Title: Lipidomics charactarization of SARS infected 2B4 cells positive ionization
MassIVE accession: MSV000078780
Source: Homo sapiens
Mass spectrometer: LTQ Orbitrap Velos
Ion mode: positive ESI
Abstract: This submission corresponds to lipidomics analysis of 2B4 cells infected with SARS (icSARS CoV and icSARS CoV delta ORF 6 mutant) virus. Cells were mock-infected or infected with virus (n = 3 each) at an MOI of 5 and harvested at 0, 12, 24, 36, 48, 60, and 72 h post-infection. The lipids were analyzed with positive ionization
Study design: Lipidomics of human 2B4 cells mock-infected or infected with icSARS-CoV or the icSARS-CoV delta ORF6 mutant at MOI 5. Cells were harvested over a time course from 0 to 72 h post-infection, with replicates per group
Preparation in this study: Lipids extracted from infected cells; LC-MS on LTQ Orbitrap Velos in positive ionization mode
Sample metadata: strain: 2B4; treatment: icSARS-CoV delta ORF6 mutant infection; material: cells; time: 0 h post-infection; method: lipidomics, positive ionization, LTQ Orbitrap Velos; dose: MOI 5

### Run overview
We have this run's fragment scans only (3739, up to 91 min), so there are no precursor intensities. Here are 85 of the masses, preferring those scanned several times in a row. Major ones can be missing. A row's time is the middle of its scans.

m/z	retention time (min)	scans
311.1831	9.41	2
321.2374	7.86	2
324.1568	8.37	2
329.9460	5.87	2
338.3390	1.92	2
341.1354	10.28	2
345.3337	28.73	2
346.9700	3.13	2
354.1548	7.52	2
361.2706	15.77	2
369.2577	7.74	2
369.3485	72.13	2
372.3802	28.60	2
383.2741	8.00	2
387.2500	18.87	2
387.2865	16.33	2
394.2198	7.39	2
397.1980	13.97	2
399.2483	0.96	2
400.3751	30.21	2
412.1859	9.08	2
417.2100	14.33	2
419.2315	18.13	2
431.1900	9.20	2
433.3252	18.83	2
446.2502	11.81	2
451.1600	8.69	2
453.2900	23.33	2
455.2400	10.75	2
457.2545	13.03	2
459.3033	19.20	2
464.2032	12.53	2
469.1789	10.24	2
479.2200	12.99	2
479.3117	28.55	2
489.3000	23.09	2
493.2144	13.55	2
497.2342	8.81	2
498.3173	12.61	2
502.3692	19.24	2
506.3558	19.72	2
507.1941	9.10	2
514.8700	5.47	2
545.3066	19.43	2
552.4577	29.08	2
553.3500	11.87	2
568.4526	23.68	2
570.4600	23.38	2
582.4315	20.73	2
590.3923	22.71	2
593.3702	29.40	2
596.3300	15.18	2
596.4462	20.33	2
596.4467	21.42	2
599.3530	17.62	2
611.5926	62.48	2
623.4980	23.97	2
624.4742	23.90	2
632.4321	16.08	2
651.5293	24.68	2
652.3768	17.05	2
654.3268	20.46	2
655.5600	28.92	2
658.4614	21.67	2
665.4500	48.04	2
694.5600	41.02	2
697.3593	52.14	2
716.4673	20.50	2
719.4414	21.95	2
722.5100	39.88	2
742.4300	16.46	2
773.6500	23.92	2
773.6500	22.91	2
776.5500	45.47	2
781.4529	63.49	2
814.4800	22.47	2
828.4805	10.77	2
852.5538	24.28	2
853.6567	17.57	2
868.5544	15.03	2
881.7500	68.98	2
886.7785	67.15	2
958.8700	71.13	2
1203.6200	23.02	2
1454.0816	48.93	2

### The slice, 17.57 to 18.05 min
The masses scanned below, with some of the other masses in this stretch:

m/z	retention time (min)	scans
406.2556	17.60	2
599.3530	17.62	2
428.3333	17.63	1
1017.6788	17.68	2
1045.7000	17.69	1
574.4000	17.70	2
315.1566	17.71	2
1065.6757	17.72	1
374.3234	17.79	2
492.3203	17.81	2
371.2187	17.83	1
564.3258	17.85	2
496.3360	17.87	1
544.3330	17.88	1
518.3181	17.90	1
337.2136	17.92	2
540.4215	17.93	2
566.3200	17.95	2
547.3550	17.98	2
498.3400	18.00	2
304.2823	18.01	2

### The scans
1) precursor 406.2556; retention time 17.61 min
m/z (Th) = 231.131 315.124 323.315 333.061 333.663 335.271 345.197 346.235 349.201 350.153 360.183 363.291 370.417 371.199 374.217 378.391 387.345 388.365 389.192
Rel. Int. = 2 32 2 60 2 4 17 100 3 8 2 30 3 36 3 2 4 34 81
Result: Ion formula probably C23H36NO5+. Some main peaks are unassigned, so the spectrum may be mixed.

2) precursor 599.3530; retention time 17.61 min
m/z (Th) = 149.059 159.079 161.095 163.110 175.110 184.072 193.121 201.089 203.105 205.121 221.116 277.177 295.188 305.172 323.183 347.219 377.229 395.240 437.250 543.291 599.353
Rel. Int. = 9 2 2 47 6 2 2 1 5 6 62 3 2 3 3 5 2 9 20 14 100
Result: Precursor loses C4H8 to 543.291. Ranked ion formulas (unconfirmed): C35H51O8+ 0.85. If right, neutral C35H50O8, [M+H]+. If C35H51O8+: fragments: 543.291 C31H43O8+, 437.250 C24H37O7+, 395.240 C22H35O6+, 347.219 C21H31O4+, 323.183 C18H27O5+, 305.172 C18H25O4+, 277.177 C17H25O3+, 221.116 C13H17O3+, 205.121 C13H17O2+, 203.105 C13H15O2+, 175.110 C12H15O+, 163.110 C11H15O+, 149.059 C9H9O2+.

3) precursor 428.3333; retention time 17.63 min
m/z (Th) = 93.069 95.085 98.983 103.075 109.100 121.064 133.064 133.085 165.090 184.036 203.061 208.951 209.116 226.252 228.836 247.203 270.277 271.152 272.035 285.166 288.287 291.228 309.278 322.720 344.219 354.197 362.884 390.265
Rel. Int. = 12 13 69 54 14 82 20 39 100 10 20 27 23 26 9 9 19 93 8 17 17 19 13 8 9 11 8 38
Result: Ion formula probably C24H46NO5+. (p = 0.83).
Fragment ions:
- m/z 288.287 C17H38NO2+
- m/z 271.152 C14H23O5+
- m/z 270.277 C17H36NO+
- m/z 226.252 C15H32N+
- m/z 209.116 C12H17O3+
- m/z 165.090 C10H13O2+
- m/z 133.064 C9H9O+
- m/z 121.064 C8H9O+
- m/z 109.100 C8H13+
- m/z 103.075 C5H11O2+
- m/z 95.085 C7H11+
- m/z 93.069 C7H9+

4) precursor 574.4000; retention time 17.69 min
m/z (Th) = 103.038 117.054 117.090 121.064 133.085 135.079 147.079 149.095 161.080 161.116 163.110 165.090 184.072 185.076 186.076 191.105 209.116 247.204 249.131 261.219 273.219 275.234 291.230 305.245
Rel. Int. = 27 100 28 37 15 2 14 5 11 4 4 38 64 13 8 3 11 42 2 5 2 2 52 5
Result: Small ions: 133.085 C6H13O3+, 121.064 C8H9O+, 117.090 C6H13O2+, 117.054 C5H9O3+, 103.038 C4H7O3+.

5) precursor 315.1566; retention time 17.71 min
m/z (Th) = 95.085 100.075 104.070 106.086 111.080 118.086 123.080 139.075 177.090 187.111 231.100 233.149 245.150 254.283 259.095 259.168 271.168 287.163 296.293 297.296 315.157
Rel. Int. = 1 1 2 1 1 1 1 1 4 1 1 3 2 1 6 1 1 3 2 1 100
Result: Ion formula probably C19H23O4+. A better scan would help confirm this. (p = 0.83).
Fragment ions:
- m/z 315.157 C19H23O4+ precursor
- m/z 287.163 C18H23O3+
- m/z 271.168 C18H23O2+
- m/z 259.168 C17H23O2+
- m/z 259.095 C15H15O4+
- m/z 231.100 C14H15O3+
- m/z 187.111 C13H15O+
- m/z 177.090 C11H13O2+
- m/z 139.075 C8H11O2+
- m/z 123.080 C8H11O+
- m/z 111.080 C7H11O+
- m/z 95.085 C7H11+

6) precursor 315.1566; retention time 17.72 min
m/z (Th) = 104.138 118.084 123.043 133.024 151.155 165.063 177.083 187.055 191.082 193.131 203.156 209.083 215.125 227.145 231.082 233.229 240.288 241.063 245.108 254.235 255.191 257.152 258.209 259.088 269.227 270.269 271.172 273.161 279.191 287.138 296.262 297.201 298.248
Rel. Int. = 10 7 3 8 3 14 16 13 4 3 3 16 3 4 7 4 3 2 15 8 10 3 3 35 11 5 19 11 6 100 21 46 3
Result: Ion formula probably C19H23O4+. A better scan would help confirm this.

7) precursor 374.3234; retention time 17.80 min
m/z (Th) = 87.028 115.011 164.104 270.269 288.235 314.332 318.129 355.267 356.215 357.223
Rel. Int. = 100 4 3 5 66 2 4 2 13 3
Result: Ion formula probably C21H44NO4+. A better scan would help confirm this. Some main peaks are unassigned, so the spectrum may be mixed.

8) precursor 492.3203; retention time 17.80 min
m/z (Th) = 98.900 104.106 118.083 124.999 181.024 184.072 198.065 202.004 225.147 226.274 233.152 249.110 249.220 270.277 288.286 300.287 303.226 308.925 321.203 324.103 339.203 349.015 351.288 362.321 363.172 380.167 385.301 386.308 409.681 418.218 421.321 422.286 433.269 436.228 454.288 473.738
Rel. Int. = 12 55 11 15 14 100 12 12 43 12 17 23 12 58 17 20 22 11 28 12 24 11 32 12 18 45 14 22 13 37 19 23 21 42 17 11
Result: Ion formula probably C28H47NO4P+. The call may need more than this one scan.

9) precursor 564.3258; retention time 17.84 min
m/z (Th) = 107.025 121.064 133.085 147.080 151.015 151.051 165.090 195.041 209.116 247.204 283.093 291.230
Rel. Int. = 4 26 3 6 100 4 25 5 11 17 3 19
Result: Ranked ion formulas (unconfirmed): C27H51NO9P+ 0.74. If right, neutral C27H50NO9P, [M+H]+. If C27H51NO9P+: assigned ions: 291.230 C19H31O2+, 247.204 C17H27O+, 209.116 C12H17O3+, 195.041 C6H12O5P+, 165.090 C10H13O2+, 151.015 C4H8O4P+, 147.080 C10H11O+, 121.064 C8H9O+.

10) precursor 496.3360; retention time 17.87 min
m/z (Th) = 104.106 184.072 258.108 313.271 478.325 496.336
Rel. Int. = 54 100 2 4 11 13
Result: LPC 16:0, C24H50NO7P, [M+H]+; lysophosphatidylcholine by its class-specific fragments.
Fragment ions:
- m/z 496.336 C24H51NO7P+ precursor
- m/z 478.325 C24H49NO6P+
- m/z 184.072 C5H15NO4P+
- m/z 104.106 C5H14NO+

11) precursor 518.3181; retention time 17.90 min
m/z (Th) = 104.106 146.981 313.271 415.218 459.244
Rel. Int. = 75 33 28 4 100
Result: Elutes with scan 10, and together they fit one molecule, C24H50NO7P, as [M+H]+ there and [M+Na]+ here. Likely the lipid LPC 16:0 (C24H50NO7P, [M+Na]+). (p = 0.73).
Fragment ions:
- m/z 459.244 C21H41NaO7P+
- m/z 313.271 C19H37O3+
- m/z 146.981 C2H5NaO4P+
- m/z 104.106 C5H14NO+

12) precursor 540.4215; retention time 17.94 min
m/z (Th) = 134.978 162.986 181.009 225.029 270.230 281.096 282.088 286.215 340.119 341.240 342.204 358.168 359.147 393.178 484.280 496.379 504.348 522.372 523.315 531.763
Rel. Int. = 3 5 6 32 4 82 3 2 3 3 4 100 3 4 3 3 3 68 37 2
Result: Ion formula probably C31H58NO6+.

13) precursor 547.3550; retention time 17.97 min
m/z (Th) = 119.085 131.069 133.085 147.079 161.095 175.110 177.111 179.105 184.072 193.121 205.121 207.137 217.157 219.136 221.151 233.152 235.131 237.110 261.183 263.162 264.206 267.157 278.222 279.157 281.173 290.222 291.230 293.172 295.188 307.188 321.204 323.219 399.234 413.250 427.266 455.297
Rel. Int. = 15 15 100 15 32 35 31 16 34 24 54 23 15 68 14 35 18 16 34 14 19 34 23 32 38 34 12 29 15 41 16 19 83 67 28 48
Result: Small ions: 133.085 C6H13O3+, 131.069 C6H11O3+, 119.085 C9H11+. Ranked ion formulas (unconfirmed): C27H51N2O9+ 0.38.

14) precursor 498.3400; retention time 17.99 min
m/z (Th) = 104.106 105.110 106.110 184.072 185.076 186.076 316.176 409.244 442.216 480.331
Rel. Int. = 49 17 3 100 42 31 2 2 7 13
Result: Precursor loses H2O to 480.331. Small ions: 104.106 C5H14NO+.

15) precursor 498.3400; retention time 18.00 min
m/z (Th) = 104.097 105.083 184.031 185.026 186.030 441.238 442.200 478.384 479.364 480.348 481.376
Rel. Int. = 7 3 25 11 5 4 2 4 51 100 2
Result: Ion formula probably C27H48NO7+. A better scan would help confirm this. Some main peaks are unassigned, so the spectrum may be mixed.

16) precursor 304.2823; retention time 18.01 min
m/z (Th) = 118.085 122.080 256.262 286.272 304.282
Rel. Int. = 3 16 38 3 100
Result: [M+H]+ of C17H37NO3; a weak lead is N,N-bis(2-hydroxyethyl)tridecan-1-amine oxide, CCCCCCCCCCCCC[N+]([O-])(CCO)CCO or something close to it. (p = 0.52).
Ranked candidates for C17H37NO3 [M+H]+:
- N,N-bis(2-hydroxyethyl)tridecan-1-amine oxide, CCCCCCCCCCCCC[N+]([O-])(CCO)CCO: 0.40
- something else: 0.60
Fragment ions:
- m/z 304.282 C17H38NO3+ precursor
- m/z 286.272 C17H36NO2+
- m/z 256.262 C16H34NO+
- m/z 122.080 C4H12NO3+
- m/z 118.085 C5H12NO2+

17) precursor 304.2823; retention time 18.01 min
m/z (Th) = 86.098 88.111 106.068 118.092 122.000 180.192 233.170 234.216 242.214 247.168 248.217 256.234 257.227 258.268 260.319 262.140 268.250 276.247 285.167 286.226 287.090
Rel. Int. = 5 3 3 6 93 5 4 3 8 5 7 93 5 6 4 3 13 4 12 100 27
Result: Ion formula probably C17H38NO3+. A better scan would help confirm this.

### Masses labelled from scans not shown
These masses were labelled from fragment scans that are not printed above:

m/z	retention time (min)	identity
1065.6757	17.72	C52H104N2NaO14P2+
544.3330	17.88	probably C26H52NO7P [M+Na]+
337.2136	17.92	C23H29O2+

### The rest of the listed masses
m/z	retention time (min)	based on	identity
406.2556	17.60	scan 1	tentatively C23H36NO5+ (the spectrum may be mixed)
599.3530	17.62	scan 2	unlabelled
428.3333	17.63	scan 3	tentatively C24H46NO5+
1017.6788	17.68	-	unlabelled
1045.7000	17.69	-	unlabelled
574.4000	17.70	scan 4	unlabelled
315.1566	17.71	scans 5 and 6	tentatively C19H23O4+
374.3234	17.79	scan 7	tentatively C21H44NO4+ (the spectrum may be mixed)
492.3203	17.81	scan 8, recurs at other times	tentatively C28H47NO4P+ (perhaps background, or a peak's tail)
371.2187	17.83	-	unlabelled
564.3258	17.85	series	likely a PEG-type polymer or detergent, one of a series 44.026 Da apart in neutral mass
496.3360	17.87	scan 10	LPC 16:0, C24H50NO7P [M+H]+
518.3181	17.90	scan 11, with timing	probably [M+Na]+ of the molecule that gives 496.3360 (LPC 16:0)
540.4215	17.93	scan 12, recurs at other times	tentatively C31H58NO6+ (perhaps background, or a peak's tail)
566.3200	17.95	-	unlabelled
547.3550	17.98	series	likely a PEG-type polymer or detergent, one of a series 44.026 Da apart in neutral mass
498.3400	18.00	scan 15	tentatively C27H48NO7+ (the spectrum may be mixed)
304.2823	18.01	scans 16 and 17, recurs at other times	tentatively N,N-bis(2-hydroxyethyl)tridecan-1-amine oxide or an isomer, C17H37NO3 [M+H]+, usually a lab contaminant (perhaps background, or a peak's tail)

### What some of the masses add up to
- At 17.87 min, 2 masses probably come from one molecule, LPC 16:0 (C24H50NO7P): 496.3360 [M+H]+ and 518.3181 [M+Na]+.